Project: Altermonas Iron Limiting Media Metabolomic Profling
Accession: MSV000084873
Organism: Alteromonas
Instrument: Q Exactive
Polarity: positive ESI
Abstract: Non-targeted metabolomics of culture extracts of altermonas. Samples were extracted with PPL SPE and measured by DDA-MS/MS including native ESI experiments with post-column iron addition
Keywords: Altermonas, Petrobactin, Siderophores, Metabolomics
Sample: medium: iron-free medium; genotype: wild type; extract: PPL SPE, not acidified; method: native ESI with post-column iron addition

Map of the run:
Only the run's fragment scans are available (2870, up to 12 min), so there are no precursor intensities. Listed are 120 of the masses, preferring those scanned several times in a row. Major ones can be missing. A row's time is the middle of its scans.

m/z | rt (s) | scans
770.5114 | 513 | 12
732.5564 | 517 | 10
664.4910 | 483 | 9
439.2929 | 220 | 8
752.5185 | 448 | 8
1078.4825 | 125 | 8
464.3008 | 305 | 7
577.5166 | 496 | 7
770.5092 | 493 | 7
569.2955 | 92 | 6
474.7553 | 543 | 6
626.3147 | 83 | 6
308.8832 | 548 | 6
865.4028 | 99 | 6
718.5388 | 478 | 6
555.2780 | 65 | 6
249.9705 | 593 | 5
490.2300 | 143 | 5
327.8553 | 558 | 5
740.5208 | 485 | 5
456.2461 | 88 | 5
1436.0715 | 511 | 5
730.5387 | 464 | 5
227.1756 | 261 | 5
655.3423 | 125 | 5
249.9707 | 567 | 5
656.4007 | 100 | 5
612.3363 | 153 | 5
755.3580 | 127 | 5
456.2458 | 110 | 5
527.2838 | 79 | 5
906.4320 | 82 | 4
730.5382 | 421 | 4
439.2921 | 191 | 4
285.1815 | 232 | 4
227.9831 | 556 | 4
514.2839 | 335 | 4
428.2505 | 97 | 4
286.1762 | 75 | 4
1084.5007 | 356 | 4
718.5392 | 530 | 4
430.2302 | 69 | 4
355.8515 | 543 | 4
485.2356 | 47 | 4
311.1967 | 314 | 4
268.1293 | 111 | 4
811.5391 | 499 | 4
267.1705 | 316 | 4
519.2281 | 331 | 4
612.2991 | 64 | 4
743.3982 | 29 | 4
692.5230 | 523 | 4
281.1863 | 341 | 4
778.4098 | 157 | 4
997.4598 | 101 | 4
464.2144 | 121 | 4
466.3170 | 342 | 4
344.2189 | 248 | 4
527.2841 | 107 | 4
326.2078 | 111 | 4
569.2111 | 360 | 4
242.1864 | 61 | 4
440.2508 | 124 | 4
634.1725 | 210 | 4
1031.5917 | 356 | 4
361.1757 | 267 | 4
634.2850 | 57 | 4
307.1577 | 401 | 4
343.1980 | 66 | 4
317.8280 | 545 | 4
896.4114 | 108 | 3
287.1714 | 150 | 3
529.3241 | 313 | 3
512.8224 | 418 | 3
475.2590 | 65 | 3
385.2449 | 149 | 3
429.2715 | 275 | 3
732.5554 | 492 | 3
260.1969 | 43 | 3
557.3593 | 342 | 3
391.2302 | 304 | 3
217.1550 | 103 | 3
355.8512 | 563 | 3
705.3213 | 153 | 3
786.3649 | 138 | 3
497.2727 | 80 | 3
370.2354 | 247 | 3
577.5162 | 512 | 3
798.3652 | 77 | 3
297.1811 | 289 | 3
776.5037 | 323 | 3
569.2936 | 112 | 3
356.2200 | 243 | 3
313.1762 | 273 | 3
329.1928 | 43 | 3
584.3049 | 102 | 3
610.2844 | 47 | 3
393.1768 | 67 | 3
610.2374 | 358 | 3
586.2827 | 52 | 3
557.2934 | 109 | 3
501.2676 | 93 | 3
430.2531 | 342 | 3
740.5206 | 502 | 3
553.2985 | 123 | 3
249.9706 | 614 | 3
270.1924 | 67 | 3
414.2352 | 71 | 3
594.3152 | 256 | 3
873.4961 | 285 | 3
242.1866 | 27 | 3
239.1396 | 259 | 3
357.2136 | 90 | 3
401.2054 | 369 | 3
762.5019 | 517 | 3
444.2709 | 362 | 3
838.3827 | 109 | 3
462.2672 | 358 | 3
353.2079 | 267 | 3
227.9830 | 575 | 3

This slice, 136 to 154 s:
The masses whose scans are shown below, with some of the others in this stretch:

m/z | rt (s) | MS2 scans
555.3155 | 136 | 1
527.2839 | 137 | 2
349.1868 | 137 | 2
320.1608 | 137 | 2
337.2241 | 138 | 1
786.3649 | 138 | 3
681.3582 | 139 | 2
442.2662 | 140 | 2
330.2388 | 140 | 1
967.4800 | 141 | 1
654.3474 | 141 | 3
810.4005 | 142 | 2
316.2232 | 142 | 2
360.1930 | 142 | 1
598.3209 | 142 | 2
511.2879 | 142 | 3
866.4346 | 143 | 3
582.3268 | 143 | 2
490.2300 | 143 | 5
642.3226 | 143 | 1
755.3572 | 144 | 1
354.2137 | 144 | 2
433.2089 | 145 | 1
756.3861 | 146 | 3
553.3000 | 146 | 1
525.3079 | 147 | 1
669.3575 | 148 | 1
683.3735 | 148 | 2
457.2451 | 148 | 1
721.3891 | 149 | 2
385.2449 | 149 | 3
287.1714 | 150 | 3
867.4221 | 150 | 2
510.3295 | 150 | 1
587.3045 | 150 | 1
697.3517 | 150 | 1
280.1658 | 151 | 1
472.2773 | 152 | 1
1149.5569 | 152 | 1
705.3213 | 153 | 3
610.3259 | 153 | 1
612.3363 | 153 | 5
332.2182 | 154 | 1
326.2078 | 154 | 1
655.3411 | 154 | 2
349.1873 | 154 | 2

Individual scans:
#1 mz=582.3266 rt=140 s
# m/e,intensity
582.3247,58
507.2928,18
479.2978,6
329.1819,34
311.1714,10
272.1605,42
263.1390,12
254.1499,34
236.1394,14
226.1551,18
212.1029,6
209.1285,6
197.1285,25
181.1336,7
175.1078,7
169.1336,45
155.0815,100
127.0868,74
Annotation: Ion C26H44N7O8+, likely [M+H]+ of C26H43N7O8; structure open. This scan alone may not settle the call. Confidence 0.86.
Candidates for C26H43N7O8 [M+H]+, with the chance of each:
- CC(C)C(NC(=O)C1CCCN1C(=O)CN)C(=O)NCC(=O)N1CCCC1C(=O)NC(C(=O)NCC(=O)O)C(C)C (in silico), p=15%
- not listed, p=85%
Annotated peaks:
- 127.0868: C6H11N2O+
- 155.0815: C7H11N2O2+
- 169.1336: C9H17N2O+
- 175.1078: C7H15N2O3+
- 181.1336: C10H17N2O+
- 197.1285: C10H17N2O2+
- 209.1285: C11H17N2O2+
- 212.1029: C9H14N3O3+
- 226.1551: C11H20N3O2+
- 236.1394: C12H18N3O2+
- 254.1499: C12H20N3O3+
- 263.1390: C14H19N2O3+
- 272.1605: C12H22N3O4+
- 329.1819: C14H25N4O5+
- 479.2978: C23H39N6O5+ loss of C3H5NO3
- 507.2928: C24H39N6O6+ loss of C2H5NO2
- 582.3247: C26H44N7O8+ (precursor)

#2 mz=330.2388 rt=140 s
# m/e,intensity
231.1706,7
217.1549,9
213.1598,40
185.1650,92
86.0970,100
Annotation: [M+H]+ of C16H31N3O4; a weak lead is Ile-Val-Val, CCC(C)C(N)C(=O)NC(C(=O)NC(C(=O)O)C(C)C)C(C)C or something close to it. Confidence 0.52. Likely class: Polypeptides.
Candidates for C16H31N3O4 [M+H]+, with the chance of each:
- Ile-Val-Val, CCC(C)C(N)C(=O)NC(C(=O)NC(C(=O)O)C(C)C)C(C)C, p=13%
- Leu-Val-Val, CC(C)CC(N)C(=O)NC(C(=O)NC(C(=O)O)C(C)C)C(C)C, p=13%
- Val-Leu-Val, CC(C)CC(NC(=O)C(N)C(C)C)C(=O)NC(C(=O)O)C(C)C, p=3%
- not listed, p=71%
Annotated peaks:
- 86.0970: C5H12N+
- 185.1650: C10H21N2O+ loss of C6H11NO3
- 213.1598: C11H21N2O2+ loss of C5H11NO2
- 217.1549: C10H21N2O3+ loss of C6H11NO
- 231.1706: C11H23N2O3+ loss of C5H9NO

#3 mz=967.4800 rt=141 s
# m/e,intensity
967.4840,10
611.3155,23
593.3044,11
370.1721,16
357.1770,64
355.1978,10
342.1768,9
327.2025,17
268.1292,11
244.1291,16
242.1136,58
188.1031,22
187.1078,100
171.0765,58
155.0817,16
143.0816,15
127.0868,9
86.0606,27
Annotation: Ion C41H67N12O15+, likely [M+H]+ of C41H66N12O15; structure open. Confidence 0.75.
Annotated peaks:
- 86.0606: C4H8NO+
- 127.0868: C6H11N2O+
- 143.0816: C6H11N2O2+
- 155.0817: C7H11N2O2+
- 171.0765: C7H11N2O3+
- 187.1078: C8H15N2O3+
- 188.1031: C7H14N3O3+
- 242.1136: C10H16N3O4+
- 244.1291: C10H18N3O4+
- 268.1292: C12H18N3O4+
- 967.4840: C41H67N12O15+ (precursor)

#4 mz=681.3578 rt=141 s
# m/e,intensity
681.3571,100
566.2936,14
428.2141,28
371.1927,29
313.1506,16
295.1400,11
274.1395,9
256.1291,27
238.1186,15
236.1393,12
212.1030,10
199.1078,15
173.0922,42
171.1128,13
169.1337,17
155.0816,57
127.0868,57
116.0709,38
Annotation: Fragments with one fitting formula: 173.0922 C7H13N2O3+, 171.1128 C8H15N2O2+, 169.1337 C9H17N2O+, 155.0816 C7H11N2O2+, 127.0868 C6H11N2O+, 116.0709 C5H10NO2+. No confident formula. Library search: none.

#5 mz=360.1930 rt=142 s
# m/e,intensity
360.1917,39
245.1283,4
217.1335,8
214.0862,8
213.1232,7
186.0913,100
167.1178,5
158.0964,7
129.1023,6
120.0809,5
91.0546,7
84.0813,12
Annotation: Ion formula probably C19H26N3O4+. Confidence 0.51.
Annotated peaks:
- 84.0813: C5H10N+
- 91.0546: C7H7+
- 120.0809: C8H10N+
- 129.1023: C6H13N2O+
- 158.0964: C11H12N+
- 167.1178: C9H15N2O+ loss of C10H11NO3
- 186.0913: C12H12NO+ loss of C7H14N2O3
- 213.1232: C10H17N2O3+ loss of C9H9NO
- 214.0862: C13H12NO2+ loss of C6H14N2O2
- 217.1335: C13H17N2O+ loss of C6H9NO3
- 360.1917: C19H26N3O4+ (precursor)

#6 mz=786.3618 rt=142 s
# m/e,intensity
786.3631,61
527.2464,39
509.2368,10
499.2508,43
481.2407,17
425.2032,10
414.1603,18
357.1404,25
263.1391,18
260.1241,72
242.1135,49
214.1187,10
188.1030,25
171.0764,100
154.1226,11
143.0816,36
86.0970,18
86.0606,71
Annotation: Fragments with one fitting formula: 171.0764 C7H11N2O3+, 154.1226 C9H16NO+, 143.0816 C6H11N2O2+, 86.0970 C5H12N+, 86.0606 C4H8NO+. No confident formula. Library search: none.

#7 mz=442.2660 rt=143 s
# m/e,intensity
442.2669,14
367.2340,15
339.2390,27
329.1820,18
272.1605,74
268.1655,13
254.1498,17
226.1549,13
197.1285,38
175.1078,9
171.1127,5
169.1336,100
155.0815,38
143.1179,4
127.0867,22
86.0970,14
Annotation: [M+H]+ of C20H35N5O6; a weak lead is CCC(C)C(N)C(=O)N1CCCC1C(=O)NCC(=O)NC(C(=O)NCC(=O)O)C(C)C or something close to it. Confidence 0.51.
Annotated peaks:
- 86.0970: C5H12N+
- 127.0867: C6H11N2O+
- 143.1179: C7H15N2O+
- 155.0815: C7H11N2O2+
- 169.1336: C9H17N2O+
- 171.1127: C8H15N2O2+
- 175.1078: C7H15N2O3+
- 197.1285: C10H17N2O2+
- 226.1549: C11H20N3O2+
- 254.1498: C12H20N3O3+ loss of C8H16N2O3
- 268.1655: C13H22N3O3+ loss of C7H14N2O3
- 272.1605: C12H22N3O4+ loss of C8H14N2O2
- 329.1820: C14H25N4O5+ loss of C6H11NO
- 339.2390: C17H31N4O3+ loss of C3H5NO3
- 367.2340: C18H31N4O4+ loss of C2H5NO2
- 442.2669: C20H36N5O6+ (precursor)

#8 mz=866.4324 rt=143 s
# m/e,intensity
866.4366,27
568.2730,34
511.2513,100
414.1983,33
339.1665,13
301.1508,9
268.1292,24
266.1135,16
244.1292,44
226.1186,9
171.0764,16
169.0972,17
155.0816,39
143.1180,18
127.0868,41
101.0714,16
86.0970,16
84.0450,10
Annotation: Fragments with one fitting formula: 171.0764 C7H11N2O3+, 169.0972 C8H13N2O2+, 155.0816 C7H11N2O2+, 143.1180 C7H15N2O+, 127.0868 C6H11N2O+, 101.0714 C4H9N2O+, 86.0970 C5H12N+, 84.0450 C4H6NO+. No confident formula. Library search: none.

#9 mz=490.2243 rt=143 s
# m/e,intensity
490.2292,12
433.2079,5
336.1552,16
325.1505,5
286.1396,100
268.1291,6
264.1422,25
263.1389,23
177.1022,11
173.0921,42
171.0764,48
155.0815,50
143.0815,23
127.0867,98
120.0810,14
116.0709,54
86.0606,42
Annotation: Fragments with one fitting formula: 173.0921 C7H13N2O3+, 171.0764 C7H11N2O3+, 155.0815 C7H11N2O2+, 143.0815 C6H11N2O2+, 127.0867 C6H11N2O+, 120.0810 C8H10N+, 116.0709 C5H10NO2+, 86.0606 C4H8NO+. No confident formula. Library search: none.

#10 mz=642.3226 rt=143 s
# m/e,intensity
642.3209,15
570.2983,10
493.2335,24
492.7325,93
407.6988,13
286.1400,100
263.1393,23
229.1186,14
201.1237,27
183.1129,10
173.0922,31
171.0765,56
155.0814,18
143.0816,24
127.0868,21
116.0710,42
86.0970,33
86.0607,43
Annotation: Fragments with one fitting formula: 173.0922 C7H13N2O3+, 171.0765 C7H11N2O3+, 155.0814 C7H11N2O2+, 143.0816 C6H11N2O2+, 127.0868 C6H11N2O+, 116.0710 C5H10NO2+, 86.0970 C5H12N+, 86.0607 C4H8NO+. No confident formula. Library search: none.

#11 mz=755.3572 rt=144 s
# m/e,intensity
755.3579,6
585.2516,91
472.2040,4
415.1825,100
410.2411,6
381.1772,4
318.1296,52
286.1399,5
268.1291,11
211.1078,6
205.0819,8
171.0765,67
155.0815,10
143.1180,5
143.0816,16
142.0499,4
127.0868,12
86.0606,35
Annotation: Fragments with one fitting formula: 171.0765 C7H11N2O3+, 155.0815 C7H11N2O2+, 143.1180 C7H15N2O+, 143.0816 C6H11N2O2+, 127.0868 C6H11N2O+, 86.0606 C4H8NO+. Formula candidates: C31H55N4O17+, score 0.09. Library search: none.

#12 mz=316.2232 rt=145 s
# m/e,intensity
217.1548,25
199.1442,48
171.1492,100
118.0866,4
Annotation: [M+H]+ of C15H29N3O4; a weak lead is CC(C)C(N)C(=O)NC(C(=O)NC(C(=O)O)C(C)C)C(C)C or something close to it. Confidence 0.51.
Candidates for C15H29N3O4 [M+H]+, with the chance of each:
- CC(C)C(N)C(=O)NC(C(=O)NC(C(=O)O)C(C)C)C(C)C, p=44%
- not listed, p=56%
Annotated peaks:
- 171.1492: C9H19N2O+ loss of C6H11NO3
- 199.1442: C10H19N2O2+ loss of C5H11NO2
- 217.1548: C10H21N2O3+ loss of C5H9NO

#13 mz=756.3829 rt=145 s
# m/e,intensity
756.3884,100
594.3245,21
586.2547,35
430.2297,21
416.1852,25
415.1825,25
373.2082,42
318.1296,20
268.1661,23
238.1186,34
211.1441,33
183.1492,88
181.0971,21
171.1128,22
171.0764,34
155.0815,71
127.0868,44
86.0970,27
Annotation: Fragments with one fitting formula: 171.1128 C8H15N2O2+, 171.0764 C7H11N2O3+, 155.0815 C7H11N2O2+, 127.0868 C6H11N2O+, 86.0970 C5H12N+. No confident formula. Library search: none.

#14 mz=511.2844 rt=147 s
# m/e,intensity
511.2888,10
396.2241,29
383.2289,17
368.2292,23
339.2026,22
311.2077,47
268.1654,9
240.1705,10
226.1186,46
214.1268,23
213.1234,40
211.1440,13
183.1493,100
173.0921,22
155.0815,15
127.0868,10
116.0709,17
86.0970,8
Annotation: Fragments with one fitting formula: 173.0921 C7H13N2O3+, 155.0815 C7H11N2O2+, 127.0868 C6H11N2O+, 116.0709 C5H10NO2+, 86.0970 C5H12N+. No confident formula. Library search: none.

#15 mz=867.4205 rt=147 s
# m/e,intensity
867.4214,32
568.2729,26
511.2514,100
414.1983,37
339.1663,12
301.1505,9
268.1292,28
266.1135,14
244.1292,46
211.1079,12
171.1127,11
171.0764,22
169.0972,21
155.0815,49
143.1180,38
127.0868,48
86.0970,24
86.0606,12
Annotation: Fragments with one fitting formula: 171.0764 C7H11N2O3+, 169.0972 C8H13N2O2+, 155.0815 C7H11N2O2+, 143.1180 C7H15N2O+, 127.0868 C6H11N2O+, 86.0970 C5H12N+, 86.0606 C4H8NO+. No confident formula. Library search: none.

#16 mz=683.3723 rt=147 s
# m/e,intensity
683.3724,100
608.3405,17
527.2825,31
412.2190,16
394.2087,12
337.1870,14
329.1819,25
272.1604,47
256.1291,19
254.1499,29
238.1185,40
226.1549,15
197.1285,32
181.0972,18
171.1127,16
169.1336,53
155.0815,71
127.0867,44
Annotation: Ion C30H51N8O10+, likely [M+H]+ of C30H50N8O10; structure open. Confidence 0.85.
Candidates for C30H50N8O10 [M+H]+, with the chance of each:
- CC(C)C(N)C(=O)NCC(=O)N1CCCC1C(=O)NC(C(=O)NCC(=O)N1CCCC1C(=O)NC(C(=O)NCC(=O)O)C(C)C)C(C)O (in silico), p=18%
- not listed, p=82%
Annotated peaks:
- 127.0867: C6H11N2O+
- 155.0815: C7H11N2O2+
- 169.1336: C9H17N2O+
- 171.1127: C8H15N2O2+
- 181.0972: C9H13N2O2+
- 197.1285: C10H17N2O2+
- 226.1549: C11H20N3O2+
- 238.1185: C11H16N3O3+
- 254.1499: C12H20N3O3+
- 256.1291: C11H18N3O4+
- 272.1604: C12H22N3O4+
- 527.2825: C23H39N6O8+ loss of C7H12N2O2
- 608.3405: C28H46N7O8+ loss of C2H5NO2
- 683.3724: C30H51N8O10+ (precursor)

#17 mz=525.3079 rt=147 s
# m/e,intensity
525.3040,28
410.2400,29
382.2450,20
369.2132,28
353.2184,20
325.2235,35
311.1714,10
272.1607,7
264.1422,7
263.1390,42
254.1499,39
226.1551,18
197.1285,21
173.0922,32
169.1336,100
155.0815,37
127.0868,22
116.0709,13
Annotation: Fragments with one fitting formula: 173.0922 C7H13N2O3+, 169.1336 C9H17N2O+, 155.0815 C7H11N2O2+, 127.0868 C6H11N2O+, 116.0709 C5H10NO2+. Formula candidates: C29H41N4O5+, score 0.41. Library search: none.

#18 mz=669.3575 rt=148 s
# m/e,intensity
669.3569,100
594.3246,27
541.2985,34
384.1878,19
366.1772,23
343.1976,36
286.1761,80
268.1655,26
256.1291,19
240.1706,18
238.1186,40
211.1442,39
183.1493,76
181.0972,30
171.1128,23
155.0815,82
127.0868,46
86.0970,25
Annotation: Ion C29H49N8O10+, likely [M+H]+ of C29H48N8O10; structure open. Confidence 0.83.
Candidates for C29H48N8O10 [M+H]+, with the chance of each:
- CC(C)CC(NC(=O)C1CCCN1C(=O)CNC(=O)C(NC(=O)C1CCCN1C(=O)CNC(=O)C(C)N)C(C)O)C(=O)NCC(=O)O (in silico), p=11%
- not listed, p=89%
Annotated peaks:
- 86.0970: C5H12N+
- 127.0868: C6H11N2O+
- 155.0815: C7H11N2O2+
- 171.1128: C8H15N2O2+
- 181.0972: C9H13N2O2+
- 183.1493: C10H19N2O+
- 211.1442: C11H19N2O2+
- 238.1186: C11H16N3O3+
- 240.1706: C12H22N3O2+
- 256.1291: C11H18N3O4+
- 268.1655: C13H22N3O3+
- 286.1761: C13H24N3O4+
- 541.2985: C24H41N6O8+ loss of C5H8N2O2
- 594.3246: C27H44N7O8+ loss of C2H5NO2
- 669.3569: C29H49N8O10+ (precursor)

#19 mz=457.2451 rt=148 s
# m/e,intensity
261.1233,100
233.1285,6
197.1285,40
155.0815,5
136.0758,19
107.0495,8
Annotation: [M+H]+ of C24H32N4O5; a weak lead is Mabetailiamide, CC(C)C1NC(=O)C2CCCN2C(=O)C(Cc2ccc(O)cc2)NC(=O)C2CCCN2C1=O or something close to it. Confidence 0.59.
Annotated peaks:
- 107.0495: C7H7O+
- 136.0758: C8H10NO+
- 155.0815: C7H11N2O2+
- 197.1285: C10H17N2O2+
- 233.1285: C13H17N2O2+
- 261.1233: C14H17N2O3+ loss of C10H16N2O2

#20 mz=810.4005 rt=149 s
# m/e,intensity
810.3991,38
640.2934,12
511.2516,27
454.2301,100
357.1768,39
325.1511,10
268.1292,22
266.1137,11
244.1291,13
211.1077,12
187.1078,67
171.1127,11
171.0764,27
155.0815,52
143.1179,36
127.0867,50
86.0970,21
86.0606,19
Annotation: Ion formula probably C35H56N9O13+. Confidence 0.56.
Annotated peaks:
- 86.0606: C4H8NO+
- 86.0970: C5H12N+
- 127.0867: C6H11N2O+
- 143.1179: C7H15N2O+
- 155.0815: C7H11N2O2+
- 171.0764: C7H11N2O3+
- 171.1127: C8H15N2O2+
- 187.1078: C8H15N2O3+
- 211.1077: C10H15N2O3+
- 244.1291: C10H18N3O4+
- 266.1137: C12H16N3O4+
- 268.1292: C12H18N3O4+
- 640.2934: C27H42N7O11+ loss of C8H14N2O2
- 810.3991: C35H56N9O13+ (precursor)

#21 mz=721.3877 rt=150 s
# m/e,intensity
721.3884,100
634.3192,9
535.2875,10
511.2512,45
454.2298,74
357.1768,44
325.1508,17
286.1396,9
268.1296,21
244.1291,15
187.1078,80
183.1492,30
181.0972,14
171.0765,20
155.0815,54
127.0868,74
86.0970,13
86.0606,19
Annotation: Ion C33H53N8O10+, likely [M+H]+ of C33H52N8O10; structure open. Confidence 0.74. Likely class: Polypeptides.
Candidates for C33H52N8O10 [M+H]+, with the chance of each:
- CC(C)CC(NC(=O)C1CCCN1)C(=O)NCC(=O)N1CCCC1C(=O)N1CC(O)CC1C(=O)NCC(=O)N1CCCC1C(=O)NC(C)C(=O)O (in silico), p=12%
- CCC(C)C(NC(=O)C1CCCN1)C(=O)NCC(=O)N1CCCC1C(=O)N1CC(O)CC1C(=O)NCC(=O)N1CCCC1C(=O)NC(C)C(=O)O (in silico), p=3%
- not listed, p=85%
Annotated peaks:
- 86.0606: C4H8NO+
- 86.0970: C5H12N+
- 127.0868: C6H11N2O+
- 155.0815: C7H11N2O2+
- 171.0765: C7H11N2O3+
- 181.0972: C9H13N2O2+
- 183.1492: C10H19N2O+
- 187.1078: C8H15N2O3+
- 244.1291: C10H18N3O4+
- 268.1296: C12H18N3O4+
- 286.1396: C12H20N3O5+
- 454.2298: C20H32N5O7+
- 511.2512: C22H35N6O8+
- 535.2875: C25H39N6O7+ loss of C8H14N2O3
- 634.3192: C29H44N7O9+ loss of C4H9NO
- 721.3884: C33H53N8O10+ (precursor)

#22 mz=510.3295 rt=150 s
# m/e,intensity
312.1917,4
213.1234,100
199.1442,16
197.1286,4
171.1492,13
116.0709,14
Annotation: Likely CC(C)C(N)C(=O)NC(C(=O)NC(C(=O)N1CCCC1C(=O)N1CCCC1C(=O)O)C(C)C)C(C)C or a close isomer (C25H43N5O6, [M+H]+). Confidence 0.78. Likely class: Polypeptides.
Annotated peaks:
- 116.0709: C5H10NO2+
- 171.1492: C9H19N2O+
- 199.1442: C10H19N2O2+
- 213.1234: C10H17N2O3+

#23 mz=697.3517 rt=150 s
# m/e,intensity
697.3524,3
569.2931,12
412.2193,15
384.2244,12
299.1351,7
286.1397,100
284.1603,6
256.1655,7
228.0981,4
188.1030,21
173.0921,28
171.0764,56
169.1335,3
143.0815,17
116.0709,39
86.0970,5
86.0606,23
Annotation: [M+H]+ of C30H48N8O11; a weak lead is CC(C)CC(NC(=O)CNC(=O)C1CC(O)CN1C(=O)C(C)NC(=O)CN)C(=O)N1CC(O)CC1C(=O)NCC(=O)N1CCCC1C(=O)O or something close to it. Confidence 0.51.
Candidates for C30H48N8O11 [M+H]+, with the chance of each:
- CC(C)CC(NC(=O)CNC(=O)C1CC(O)CN1C(=O)C(C)NC(=O)CN)C(=O)N1CC(O)CC1C(=O)NCC(=O)N1CCCC1C(=O)O, p=11%
- not listed, p=89%
Annotated peaks:
- 86.0606: C4H8NO+
- 86.0970: C5H12N+
- 116.0709: C5H10NO2+
- 143.0815: C6H11N2O2+
- 171.0764: C7H11N2O3+
- 173.0921: C7H13N2O3+
- 188.1030: C7H14N3O3+
- 256.1655: C12H22N3O3+
- 284.1603: C13H22N3O4+
- 286.1397: C12H20N3O5+
- 569.2931: C25H41N6O9+ loss of C5H8N2O2
- 697.3524: C30H49N8O11+ (precursor)

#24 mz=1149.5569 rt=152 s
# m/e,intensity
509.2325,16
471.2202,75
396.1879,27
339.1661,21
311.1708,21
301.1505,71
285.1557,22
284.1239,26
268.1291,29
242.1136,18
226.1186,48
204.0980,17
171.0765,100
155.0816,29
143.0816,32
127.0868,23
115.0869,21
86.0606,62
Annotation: Fragments with one fitting formula: 171.0765 C7H11N2O3+, 155.0816 C7H11N2O2+, 143.0816 C6H11N2O2+, 127.0868 C6H11N2O+, 115.0869 C5H11N2O+, 86.0606 C4H8NO+. No confident formula. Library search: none.

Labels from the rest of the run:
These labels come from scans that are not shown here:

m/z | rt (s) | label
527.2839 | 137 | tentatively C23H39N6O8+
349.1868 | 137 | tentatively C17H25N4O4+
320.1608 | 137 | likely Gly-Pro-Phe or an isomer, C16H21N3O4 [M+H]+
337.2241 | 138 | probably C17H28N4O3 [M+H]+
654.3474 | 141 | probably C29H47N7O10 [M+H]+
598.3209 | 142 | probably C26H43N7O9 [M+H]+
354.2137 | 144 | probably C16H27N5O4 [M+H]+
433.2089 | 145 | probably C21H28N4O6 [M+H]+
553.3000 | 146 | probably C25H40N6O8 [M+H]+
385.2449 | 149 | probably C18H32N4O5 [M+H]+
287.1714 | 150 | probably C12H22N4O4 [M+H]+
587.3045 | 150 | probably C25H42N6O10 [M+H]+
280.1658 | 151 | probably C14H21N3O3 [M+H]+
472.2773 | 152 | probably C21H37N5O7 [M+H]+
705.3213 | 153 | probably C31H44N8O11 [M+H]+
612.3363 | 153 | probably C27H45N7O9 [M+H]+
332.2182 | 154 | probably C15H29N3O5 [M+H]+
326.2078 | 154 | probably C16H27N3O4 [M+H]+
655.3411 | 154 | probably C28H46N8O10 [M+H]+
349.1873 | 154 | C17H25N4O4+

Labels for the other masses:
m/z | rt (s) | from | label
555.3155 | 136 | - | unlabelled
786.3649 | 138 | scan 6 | unlabelled
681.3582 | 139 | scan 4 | unlabelled
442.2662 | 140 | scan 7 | tentatively CCC(C)C(N)C(=O)N1CCCC1C(=O)NCC(=O)NC(C(=O)NCC(=O)O)C(C)C or an isomer, C20H35N5O6 [M+H]+
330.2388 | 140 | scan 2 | tentatively Ile-Val-Val or an isomer, C16H31N3O4 [M+H]+
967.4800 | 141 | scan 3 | probably C41H66N12O15 [M+H]+
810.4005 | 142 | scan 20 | tentatively C35H56N9O13+
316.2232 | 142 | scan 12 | tentatively CC(C)C(N)C(=O)NC(C(=O)NC(C(=O)O)C(C)C)C(C)C or an isomer, C15H29N3O4 [M+H]+
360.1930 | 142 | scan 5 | tentatively C19H26N3O4+
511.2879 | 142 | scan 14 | unlabelled
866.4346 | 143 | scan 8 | unlabelled
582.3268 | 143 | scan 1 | probably C26H43N7O8 [M+H]+
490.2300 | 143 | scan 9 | unlabelled
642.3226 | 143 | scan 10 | unlabelled
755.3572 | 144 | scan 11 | unlabelled
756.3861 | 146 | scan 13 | unlabelled
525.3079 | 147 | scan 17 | unlabelled
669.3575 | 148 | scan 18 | probably C29H48N8O10 [M+H]+
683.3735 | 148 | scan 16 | probably C30H50N8O10 [M+H]+
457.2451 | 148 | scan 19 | tentatively Mabetailiamide or an isomer, C24H32N4O5 [M+H]+
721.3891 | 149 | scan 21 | probably C33H52N8O10 [M+H]+
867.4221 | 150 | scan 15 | unlabelled
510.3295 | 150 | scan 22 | likely CC(C)C(N)C(=O)NC(C(=O)NC(C(=O)N1CCCC1C(=O)N1CCCC1C(=O)O)C(C)C)C(C)C or an isomer, C25H43N5O6 [M+H]+
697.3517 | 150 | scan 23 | tentatively CC(C)CC(NC(=O)CNC(=O)C1CC(O)CN1C(=O)C(C)NC(=O)CN)C(=O)N1CC(O)CC1C(=O)NCC(=O)N1CCCC1C(=O)O or an isomer, C30H48N8O11 [M+H]+
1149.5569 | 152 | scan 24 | unlabelled
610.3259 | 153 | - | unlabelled